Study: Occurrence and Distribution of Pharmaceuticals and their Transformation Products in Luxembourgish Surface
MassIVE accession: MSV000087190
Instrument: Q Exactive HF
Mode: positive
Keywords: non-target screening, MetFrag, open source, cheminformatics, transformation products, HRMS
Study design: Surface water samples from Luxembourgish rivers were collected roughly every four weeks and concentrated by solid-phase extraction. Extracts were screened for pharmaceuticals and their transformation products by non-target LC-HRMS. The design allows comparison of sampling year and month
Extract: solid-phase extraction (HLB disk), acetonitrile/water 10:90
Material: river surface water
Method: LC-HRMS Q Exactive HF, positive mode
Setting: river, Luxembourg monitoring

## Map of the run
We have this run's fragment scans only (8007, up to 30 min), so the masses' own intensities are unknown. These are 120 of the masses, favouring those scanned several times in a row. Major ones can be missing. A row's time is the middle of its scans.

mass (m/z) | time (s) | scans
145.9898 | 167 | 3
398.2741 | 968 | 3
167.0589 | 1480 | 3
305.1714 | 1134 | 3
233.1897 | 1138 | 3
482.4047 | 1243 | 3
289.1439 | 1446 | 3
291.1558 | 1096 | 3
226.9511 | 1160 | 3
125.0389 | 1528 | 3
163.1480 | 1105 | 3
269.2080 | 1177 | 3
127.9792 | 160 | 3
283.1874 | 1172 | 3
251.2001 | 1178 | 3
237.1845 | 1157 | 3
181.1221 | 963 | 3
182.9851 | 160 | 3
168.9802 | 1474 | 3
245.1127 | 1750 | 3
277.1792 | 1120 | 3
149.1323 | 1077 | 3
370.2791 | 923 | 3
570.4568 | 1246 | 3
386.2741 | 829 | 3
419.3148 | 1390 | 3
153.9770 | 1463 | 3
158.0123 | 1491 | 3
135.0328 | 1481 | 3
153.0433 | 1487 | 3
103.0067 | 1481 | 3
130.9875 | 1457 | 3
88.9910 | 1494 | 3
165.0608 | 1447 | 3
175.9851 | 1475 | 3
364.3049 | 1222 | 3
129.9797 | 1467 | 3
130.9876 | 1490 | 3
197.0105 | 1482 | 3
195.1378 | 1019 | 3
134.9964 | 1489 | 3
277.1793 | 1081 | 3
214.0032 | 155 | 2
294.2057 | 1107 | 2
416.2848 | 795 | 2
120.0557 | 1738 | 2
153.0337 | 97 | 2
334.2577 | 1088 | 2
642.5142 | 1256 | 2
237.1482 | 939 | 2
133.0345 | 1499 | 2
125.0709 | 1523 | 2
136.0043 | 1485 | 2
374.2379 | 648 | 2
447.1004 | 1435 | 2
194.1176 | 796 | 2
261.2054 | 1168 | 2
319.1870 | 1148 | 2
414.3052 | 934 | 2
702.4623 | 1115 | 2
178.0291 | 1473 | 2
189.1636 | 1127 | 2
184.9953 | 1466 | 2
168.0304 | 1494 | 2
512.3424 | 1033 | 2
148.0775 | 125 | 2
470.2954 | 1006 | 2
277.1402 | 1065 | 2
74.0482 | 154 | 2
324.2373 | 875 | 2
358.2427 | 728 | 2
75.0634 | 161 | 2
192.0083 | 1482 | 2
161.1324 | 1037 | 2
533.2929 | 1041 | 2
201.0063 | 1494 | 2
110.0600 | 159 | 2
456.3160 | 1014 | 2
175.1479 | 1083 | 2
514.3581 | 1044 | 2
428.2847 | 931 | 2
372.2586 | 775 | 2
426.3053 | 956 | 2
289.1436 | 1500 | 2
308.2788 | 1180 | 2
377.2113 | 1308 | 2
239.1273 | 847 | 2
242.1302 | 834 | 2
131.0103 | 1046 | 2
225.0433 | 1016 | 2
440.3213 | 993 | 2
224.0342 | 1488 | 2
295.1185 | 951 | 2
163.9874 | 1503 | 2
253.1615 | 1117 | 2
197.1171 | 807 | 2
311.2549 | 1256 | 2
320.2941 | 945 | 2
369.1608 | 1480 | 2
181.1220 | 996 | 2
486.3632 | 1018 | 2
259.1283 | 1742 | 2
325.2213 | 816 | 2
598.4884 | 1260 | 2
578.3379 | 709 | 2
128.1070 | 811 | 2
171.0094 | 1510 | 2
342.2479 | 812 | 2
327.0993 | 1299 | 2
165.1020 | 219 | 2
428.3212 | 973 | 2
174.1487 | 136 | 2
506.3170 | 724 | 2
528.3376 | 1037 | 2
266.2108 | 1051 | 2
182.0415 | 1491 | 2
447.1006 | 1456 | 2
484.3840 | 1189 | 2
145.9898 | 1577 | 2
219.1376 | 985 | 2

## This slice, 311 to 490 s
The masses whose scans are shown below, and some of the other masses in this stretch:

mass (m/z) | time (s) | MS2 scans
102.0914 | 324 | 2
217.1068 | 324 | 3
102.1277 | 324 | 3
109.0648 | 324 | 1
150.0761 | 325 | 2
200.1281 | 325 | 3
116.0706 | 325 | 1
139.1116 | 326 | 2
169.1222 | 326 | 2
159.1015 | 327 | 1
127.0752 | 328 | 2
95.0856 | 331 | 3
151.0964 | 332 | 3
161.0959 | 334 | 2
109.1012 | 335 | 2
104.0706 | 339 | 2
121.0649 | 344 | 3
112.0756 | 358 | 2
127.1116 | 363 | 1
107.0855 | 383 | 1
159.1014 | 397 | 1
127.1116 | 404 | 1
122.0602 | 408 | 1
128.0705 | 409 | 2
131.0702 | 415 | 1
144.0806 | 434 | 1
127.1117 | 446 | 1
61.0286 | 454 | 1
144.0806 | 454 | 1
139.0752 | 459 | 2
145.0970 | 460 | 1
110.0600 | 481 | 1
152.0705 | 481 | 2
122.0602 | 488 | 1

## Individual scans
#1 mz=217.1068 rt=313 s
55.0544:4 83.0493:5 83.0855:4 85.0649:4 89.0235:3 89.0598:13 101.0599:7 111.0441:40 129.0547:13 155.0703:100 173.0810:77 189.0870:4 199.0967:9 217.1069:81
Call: Tentatively Lactone G (AA-DEG), O=C1CCCCC(=O)OCCOCCO1 or a related isomer (C10H16O5, [M+H]+). Confidence 0.62.
Possible structures for C10H16O5 [M+H]+ (probability): Lactone G (AA-DEG), O=C1CCCCC(=O)OCCOCCO1: 0.47 | none of these: 0.53
Annotated peaks: 83.0493: C5H7O+ | 83.0855: C6H11+ | 85.0649: C5H9O+ | 89.0598: C4H9O2+ | 101.0599: C5H9O2+ | 111.0441: C6H7O2+ | 129.0547: C6H9O3+ | 155.0703: C8H11O3+ | 173.0810: C8H13O4+ | 199.0967: C10H15O4+ | 217.1069: C10H17O5+ (precursor)

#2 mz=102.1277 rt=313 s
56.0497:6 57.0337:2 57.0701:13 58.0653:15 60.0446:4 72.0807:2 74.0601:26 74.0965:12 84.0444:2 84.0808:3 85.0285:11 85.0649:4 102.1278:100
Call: The ion is C6H16N+.

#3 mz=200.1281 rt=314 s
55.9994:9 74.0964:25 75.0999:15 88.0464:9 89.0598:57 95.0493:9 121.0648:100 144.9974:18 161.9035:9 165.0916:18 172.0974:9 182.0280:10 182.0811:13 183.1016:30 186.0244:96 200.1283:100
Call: The ion is C10H18NO3+. Confidence 0.99. Likely class: Phenol ethers.
Annotated peaks: 89.0598: C4H9O2+ | 95.0493: C6H7O+ | 121.0648: C8H9O+ | 165.0916: C10H13O2+ | 172.0974: C8H14NO3+ | 183.1016: C10H15O3+ | 200.1283: C10H18NO3+ (precursor)

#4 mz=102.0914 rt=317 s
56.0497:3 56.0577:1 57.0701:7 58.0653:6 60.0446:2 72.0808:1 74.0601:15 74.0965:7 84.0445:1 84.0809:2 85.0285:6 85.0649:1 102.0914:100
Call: The ion is C5H12NO+. Confidence 1.00. Likely class: Carboxylic acids and derivatives.
Annotated peaks: 56.0497: C3H6N+ | 57.0701: C4H9+ | 58.0653: C3H8N+ | 60.0446: C2H6NO+ | 72.0808: C4H10N+ | 74.0601: C3H8NO+ | 74.0965: C4H12N+ | 84.0809: C5H10N+ | 85.0649: C5H9O+ | 102.0914: C5H12NO+ (precursor)

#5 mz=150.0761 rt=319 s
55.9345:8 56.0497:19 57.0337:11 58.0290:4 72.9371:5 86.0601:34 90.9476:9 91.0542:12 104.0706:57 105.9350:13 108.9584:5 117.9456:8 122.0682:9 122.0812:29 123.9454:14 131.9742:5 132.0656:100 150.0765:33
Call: C5H12NO4+; most likely C5H11NO4 as [M+H]+. No structure assigned. Confidence 0.99.
Possible structures for C5H11NO4 [M+H]+ (probability): N-[1,3-dihydroxy-2-(hydroxymethyl)propan-2-yl]formamide, O=CNC(CO)(CO)CO: 0.24 | N-(2,3,4-trihydroxybutyl)formamide, O=CNCC(O)C(O)CO: 0.06 | none of these: 0.70
Annotated peaks: 56.0497: C3H6N+ | 57.0337: C3H5O+ | 58.0290: C2H4NO+ | 86.0601: C4H8NO+ | 104.0706: C4H10NO2+ | 122.0812: C4H12NO3+ | 132.0656: C5H10NO3+ | 150.0765: C5H12NO4+ (precursor)

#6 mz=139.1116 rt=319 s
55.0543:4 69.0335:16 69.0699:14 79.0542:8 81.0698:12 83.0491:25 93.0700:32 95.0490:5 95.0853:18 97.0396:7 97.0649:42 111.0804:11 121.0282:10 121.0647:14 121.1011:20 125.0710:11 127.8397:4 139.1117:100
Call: The ion is C9H15O+. Confidence 0.99.
Annotated peaks: 55.0543: C4H7+ | 69.0335: C4H5O+ | 69.0699: C5H9+ | 79.0542: C6H7+ | 81.0698: C6H9+ | 83.0491: C5H7O+ | 93.0700: C7H9+ | 95.0490: C6H7O+ | 95.0853: C7H11+ | 97.0649: C6H9O+ | 111.0804: C7H11O+ | 121.1011: C9H13+ | 139.1117: C9H15O+ (precursor)

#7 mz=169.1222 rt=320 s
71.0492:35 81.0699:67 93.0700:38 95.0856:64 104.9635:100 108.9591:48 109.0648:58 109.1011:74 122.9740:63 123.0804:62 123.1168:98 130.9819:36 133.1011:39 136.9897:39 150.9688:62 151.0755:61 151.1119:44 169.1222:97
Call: The ion is C10H17O2+. Confidence 1.00.
Possible structures for C10H16O2 [M+H]+ (probability): jasmolactone, CC=CCCC1CCCC(=O)O1: 0.21 | 3,6-dimethyl-octahydro-1-benzofuran-2-one, CC1CCC2C(C1)OC(=O)C2C: 0.06 | 6-pent-4-enyloxan-2-one, C=CCCCC1CCCC(=O)O1: 0.03 | none of these: 0.70
Annotated peaks: 71.0492: C4H7O+ | 81.0699: C6H9+ | 93.0700: C7H9+ | 95.0856: C7H11+ | 109.0648: C7H9O+ | 109.1011: C8H13+ | 123.0804: C8H11O+ | 123.1168: C9H15+ | 133.1011: C10H13+ | 151.1119: C10H15O+ | 169.1222: C10H17O2+ (precursor)

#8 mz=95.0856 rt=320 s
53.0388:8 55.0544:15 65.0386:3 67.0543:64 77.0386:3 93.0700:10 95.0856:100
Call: The ion is C7H11+. Confidence 1.00.
Annotated peaks: 53.0388: C4H5+ | 55.0544: C4H7+ | 65.0386: C5H5+ | 67.0543: C5H7+ | 95.0856: C7H11+ (precursor)

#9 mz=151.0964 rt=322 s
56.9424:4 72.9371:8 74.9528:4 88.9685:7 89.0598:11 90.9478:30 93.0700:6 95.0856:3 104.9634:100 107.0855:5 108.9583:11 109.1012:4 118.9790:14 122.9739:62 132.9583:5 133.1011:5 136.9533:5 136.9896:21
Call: C6H15O4+; most likely C6H14O4 as [M+H]+. No structure assigned. Some main peaks are unassigned, so the spectrum may be mixed.

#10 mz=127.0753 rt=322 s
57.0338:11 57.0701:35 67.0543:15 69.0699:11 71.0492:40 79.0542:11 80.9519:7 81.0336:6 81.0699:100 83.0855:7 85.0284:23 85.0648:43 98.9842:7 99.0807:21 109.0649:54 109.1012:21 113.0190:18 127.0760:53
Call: The ion is C7H11O2+. Confidence 1.00.
Annotated peaks: 57.0338: C3H5O+ | 57.0701: C4H9+ | 67.0543: C5H7+ | 69.0699: C5H9+ | 71.0492: C4H7O+ | 79.0542: C6H7+ | 81.0336: C5H5O+ | 81.0699: C6H9+ | 83.0855: C6H11+ | 85.0284: C4H5O2+ | 85.0648: C5H9O+ | 99.0807: C6H11O+ | 109.0649: C7H9O+ | 127.0760: C7H11O2+ (precursor)

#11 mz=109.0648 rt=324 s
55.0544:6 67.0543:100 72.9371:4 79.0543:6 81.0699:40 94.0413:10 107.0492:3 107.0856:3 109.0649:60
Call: The ion is C7H9O+. Confidence 1.00.
Annotated peaks: 55.0544: C4H7+ | 67.0543: C5H7+ | 79.0543: C6H7+ | 81.0699: C6H9+ | 109.0649: C7H9O+ (precursor)

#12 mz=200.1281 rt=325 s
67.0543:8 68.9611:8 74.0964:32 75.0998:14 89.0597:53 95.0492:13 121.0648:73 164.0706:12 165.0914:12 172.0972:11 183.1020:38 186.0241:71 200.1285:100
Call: The ion is C10H18NO3+. Confidence 0.99. Likely class: Phenol ethers.
Annotated peaks: 67.0543: C5H7+ | 89.0597: C4H9O2+ | 95.0492: C6H7O+ | 121.0648: C8H9O+ | 165.0914: C10H13O2+ | 172.0972: C8H14NO3+ | 183.1020: C10H15O3+ | 200.1285: C10H18NO3+ (precursor)

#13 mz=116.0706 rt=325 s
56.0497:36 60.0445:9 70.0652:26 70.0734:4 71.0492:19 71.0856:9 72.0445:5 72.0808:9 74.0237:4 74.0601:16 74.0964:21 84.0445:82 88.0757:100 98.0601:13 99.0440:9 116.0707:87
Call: C5H10NO2+; most likely C5H9NO2 as [M+H]+. No structure assigned. Confidence 0.91.
Annotated peaks: 56.0497: C3H6N+ | 60.0445: C2H6NO+ | 70.0652: C4H8N+ | 71.0492: C4H7O+ | 72.0445: C3H6NO+ | 72.0808: C4H10N+ | 74.0237: C2H4NO2+ | 74.0601: C3H8NO+ | 84.0445: C4H6NO+ | 88.0757: C4H10NO+ | 98.0601: C5H8NO+ | 99.0440: C5H7O2+ | 116.0707: C5H10NO2+ (precursor)

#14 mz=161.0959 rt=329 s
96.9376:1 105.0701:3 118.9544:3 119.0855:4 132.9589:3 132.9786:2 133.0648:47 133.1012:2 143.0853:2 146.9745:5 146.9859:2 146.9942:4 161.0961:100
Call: The ion is C11H13O+. Confidence 1.00.
Annotated peaks: 105.0701: C8H9+ | 119.0855: C9H11+ | 133.0648: C9H9O+ | 161.0961: C11H13O+ (precursor)

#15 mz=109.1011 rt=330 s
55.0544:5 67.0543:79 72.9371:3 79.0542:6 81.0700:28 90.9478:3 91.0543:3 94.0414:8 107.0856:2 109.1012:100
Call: The ion is C8H13+. Confidence 1.00.
Annotated peaks: 55.0544: C4H7+ | 67.0543: C5H7+ | 79.0542: C6H7+ | 81.0700: C6H9+ | 109.1012: C8H13+ (precursor)

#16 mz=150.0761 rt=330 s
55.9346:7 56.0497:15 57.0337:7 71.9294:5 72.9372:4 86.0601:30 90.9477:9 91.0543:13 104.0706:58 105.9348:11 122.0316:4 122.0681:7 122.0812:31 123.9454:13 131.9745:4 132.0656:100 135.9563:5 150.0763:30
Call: C5H12NO4+; most likely C5H11NO4 as [M+H]+. No structure assigned. Confidence 0.99.
Possible structures for C5H11NO4 [M+H]+ (probability): N-[1,3-dihydroxy-2-(hydroxymethyl)propan-2-yl]formamide, O=CNC(CO)(CO)CO: 0.24 | N-(2,3,4-trihydroxybutyl)formamide, O=CNCC(O)C(O)CO: 0.06 | none of these: 0.70
Annotated peaks: 56.0497: C3H6N+ | 57.0337: C3H5O+ | 86.0601: C4H8NO+ | 104.0706: C4H10NO2+ | 122.0812: C4H12NO3+ | 132.0656: C5H10NO3+ | 150.0763: C5H12NO4+ (precursor)

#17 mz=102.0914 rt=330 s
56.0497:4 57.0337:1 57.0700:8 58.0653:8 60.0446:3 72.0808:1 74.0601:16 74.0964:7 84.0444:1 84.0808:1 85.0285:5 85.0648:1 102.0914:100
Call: The ion is C5H12NO+. Confidence 1.00. Likely class: Carboxylic acids and derivatives.
Annotated peaks: 56.0497: C3H6N+ | 57.0337: C3H5O+ | 57.0700: C4H9+ | 58.0653: C3H8N+ | 60.0446: C2H6NO+ | 72.0808: C4H10N+ | 74.0601: C3H8NO+ | 74.0964: C4H12N+ | 84.0808: C5H10N+ | 85.0648: C5H9O+ | 102.0914: C5H12NO+ (precursor)

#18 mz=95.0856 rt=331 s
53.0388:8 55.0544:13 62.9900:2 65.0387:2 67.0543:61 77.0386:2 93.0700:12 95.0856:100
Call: The ion is C7H11+. Confidence 1.00.
Possible structures for C7H12O [M+H-H2O]+ (probability): 2E,4Z-Heptadien-1-ol, CCC=CC=CCO: 0.11 | none of these: 0.89
Annotated peaks: 53.0388: C4H5+ | 55.0544: C4H7+ | 67.0543: C5H7+ | 95.0856: C7H11+ (precursor)

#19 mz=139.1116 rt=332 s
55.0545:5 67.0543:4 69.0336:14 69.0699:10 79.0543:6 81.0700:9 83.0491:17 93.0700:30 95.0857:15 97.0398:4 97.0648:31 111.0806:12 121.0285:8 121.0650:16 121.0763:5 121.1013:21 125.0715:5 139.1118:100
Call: The ion is C9H15O+. Confidence 0.99.
Annotated peaks: 55.0545: C4H7+ | 67.0543: C5H7+ | 69.0336: C4H5O+ | 69.0699: C5H9+ | 79.0543: C6H7+ | 81.0700: C6H9+ | 83.0491: C5H7O+ | 93.0700: C7H9+ | 95.0857: C7H11+ | 97.0648: C6H9O+ | 111.0806: C7H11O+ | 121.1013: C9H13+ | 139.1118: C9H15O+ (precursor)

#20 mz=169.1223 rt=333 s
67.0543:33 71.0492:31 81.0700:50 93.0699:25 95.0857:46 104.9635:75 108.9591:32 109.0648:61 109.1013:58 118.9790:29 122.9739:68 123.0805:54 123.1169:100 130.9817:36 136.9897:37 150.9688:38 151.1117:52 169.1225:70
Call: The ion is C10H17O2+. Confidence 1.00.
Annotated peaks: 67.0543: C5H7+ | 71.0492: C4H7O+ | 81.0700: C6H9+ | 93.0699: C7H9+ | 95.0857: C7H11+ | 109.0648: C7H9O+ | 109.1013: C8H13+ | 123.0805: C8H11O+ | 123.1169: C9H15+ | 151.1117: C10H15O+ | 169.1225: C10H17O2+ (precursor)

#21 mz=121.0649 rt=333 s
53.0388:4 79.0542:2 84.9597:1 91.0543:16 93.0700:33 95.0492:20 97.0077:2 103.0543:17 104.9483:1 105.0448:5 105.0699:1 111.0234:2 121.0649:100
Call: The ion is C8H9O+. Confidence 1.00.
Annotated peaks: 53.0388: C4H5+ | 79.0542: C6H7+ | 91.0543: C7H7+ | 93.0700: C7H9+ | 95.0492: C6H7O+ | 103.0543: C8H7+ | 121.0649: C8H9O+ (precursor)

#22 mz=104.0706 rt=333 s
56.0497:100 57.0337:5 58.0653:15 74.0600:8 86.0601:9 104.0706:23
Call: The ion is C4H10NO2+. Confidence 1.00.
Annotated peaks: 56.0497: C3H6N+ | 57.0337: C3H5O+ | 58.0653: C3H8N+ | 74.0600: C3H8NO+ | 86.0601: C4H8NO+ | 104.0706: C4H10NO2+ (precursor)

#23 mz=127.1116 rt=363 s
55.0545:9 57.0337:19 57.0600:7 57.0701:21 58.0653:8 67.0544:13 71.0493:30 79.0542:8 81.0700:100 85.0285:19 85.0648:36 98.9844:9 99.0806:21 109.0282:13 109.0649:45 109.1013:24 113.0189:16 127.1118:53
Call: C8H15O+; most likely C8H14O as [M+H]+. No structure assigned. Confidence 0.93.
Annotated peaks: 55.0545: C4H7+ | 57.0337: C3H5O+ | 57.0701: C4H9+ | 67.0544: C5H7+ | 71.0493: C4H7O+ | 79.0542: C6H7+ | 81.0700: C6H9+ | 85.0648: C5H9O+ | 99.0806: C6H11O+ | 109.1013: C8H13+ | 127.1118: C8H15O+ (precursor)

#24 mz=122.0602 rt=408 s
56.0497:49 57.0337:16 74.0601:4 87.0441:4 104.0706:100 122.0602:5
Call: C7H8NO+; most likely C7H7NO as [M+H]+. No structure assigned.

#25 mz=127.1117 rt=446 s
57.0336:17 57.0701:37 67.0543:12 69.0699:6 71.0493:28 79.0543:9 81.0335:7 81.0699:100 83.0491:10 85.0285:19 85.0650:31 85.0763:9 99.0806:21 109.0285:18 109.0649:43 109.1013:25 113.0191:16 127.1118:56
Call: C8H15O+; most likely C8H14O as [M+H]+. No structure assigned. Confidence 0.89.
Possible structures for C8H14O [M+H]+ (probability): Oct-1-en-3-one, C=CC(=O)CCCCC: 0.27 | 3-ethenylhex-1-en-3-ol, C=CC(O)(C=C)CCC: 0.05 | octa-1,5-dien-4-ol, C=CCC(O)C=CCC: 0.04 | 4-methylhepta-1,6-dien-4-ol, C=CCC(C)(O)CC=C: 0.04 | none of these: 0.60
Annotated peaks: 57.0336: C3H5O+ | 57.0701: C4H9+ | 67.0543: C5H7+ | 69.0699: C5H9+ | 71.0493: C4H7O+ | 79.0543: C6H7+ | 81.0699: C6H9+ | 83.0491: C5H7O+ | 85.0650: C5H9O+ | 99.0806: C6H11O+ | 109.1013: C8H13+ | 127.1118: C8H15O+ (precursor)

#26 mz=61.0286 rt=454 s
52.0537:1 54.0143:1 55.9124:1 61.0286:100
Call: C2H5O2+; most likely C2H4O2 as [M+H]+. No structure assigned.

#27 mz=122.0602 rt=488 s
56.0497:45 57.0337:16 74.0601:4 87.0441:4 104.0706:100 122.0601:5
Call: C7H8NO+; most likely C7H7NO as [M+H]+. No structure assigned.

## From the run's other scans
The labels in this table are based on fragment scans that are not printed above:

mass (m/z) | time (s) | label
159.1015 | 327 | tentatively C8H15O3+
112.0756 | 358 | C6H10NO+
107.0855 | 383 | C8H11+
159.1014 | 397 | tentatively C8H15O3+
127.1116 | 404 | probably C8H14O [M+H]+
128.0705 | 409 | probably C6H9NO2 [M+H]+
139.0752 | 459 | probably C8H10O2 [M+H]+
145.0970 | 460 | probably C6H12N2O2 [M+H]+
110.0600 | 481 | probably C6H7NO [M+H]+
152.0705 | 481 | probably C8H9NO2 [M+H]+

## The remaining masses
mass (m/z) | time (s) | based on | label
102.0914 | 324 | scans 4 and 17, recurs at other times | C5H12NO+ (perhaps background, or a peak's tail)
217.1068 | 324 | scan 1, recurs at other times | tentatively Lactone G (AA-DEG) or an isomer, C10H16O5 [M+H]+, usually a lab contaminant (perhaps background, or a peak's tail)
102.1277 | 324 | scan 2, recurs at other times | probably C6H16N+ (perhaps background, or a peak's tail)
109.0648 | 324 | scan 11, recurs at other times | C7H9O+ (perhaps background, or a peak's tail)
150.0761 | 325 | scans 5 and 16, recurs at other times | probably C5H11NO4 [M+H]+ (perhaps background, or a peak's tail)
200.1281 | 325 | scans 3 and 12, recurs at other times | C10H18NO3+ (perhaps background, or a peak's tail)
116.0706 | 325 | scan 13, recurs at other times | probably C5H9NO2 [M+H]+ (perhaps background, or a peak's tail)
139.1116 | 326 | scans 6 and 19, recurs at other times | C9H15O+ (perhaps background, or a peak's tail)
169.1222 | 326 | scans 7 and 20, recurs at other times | C10H17O2+ (perhaps background, or a peak's tail)
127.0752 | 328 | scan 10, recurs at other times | C7H11O2+ (perhaps background, or a peak's tail)
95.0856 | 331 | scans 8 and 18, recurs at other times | C7H11+ (perhaps background, or a peak's tail)
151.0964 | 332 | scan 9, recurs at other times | probably C6H14O4 [M+H]+ (the spectrum may be mixed) (perhaps background, or a peak's tail)
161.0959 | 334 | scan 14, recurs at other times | C11H13O+ (perhaps background, or a peak's tail)
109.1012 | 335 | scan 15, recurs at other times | C8H13+ (perhaps background, or a peak's tail)
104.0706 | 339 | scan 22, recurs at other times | C4H10NO2+ (perhaps background, or a peak's tail)
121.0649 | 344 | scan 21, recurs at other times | C8H9O+ (perhaps background, or a peak's tail)
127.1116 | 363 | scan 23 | probably C8H14O [M+H]+
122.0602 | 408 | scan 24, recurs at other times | probably C7H7NO [M+H]+ (perhaps background, or a peak's tail)
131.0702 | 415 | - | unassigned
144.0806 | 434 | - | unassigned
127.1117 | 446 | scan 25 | probably C8H14O [M+H]+
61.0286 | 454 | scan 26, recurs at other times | probably C2H4O2 [M+H]+ (perhaps background, or a peak's tail)
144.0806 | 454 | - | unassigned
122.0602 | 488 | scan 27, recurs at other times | probably C7H7NO [M+H]+ (perhaps background, or a peak's tail)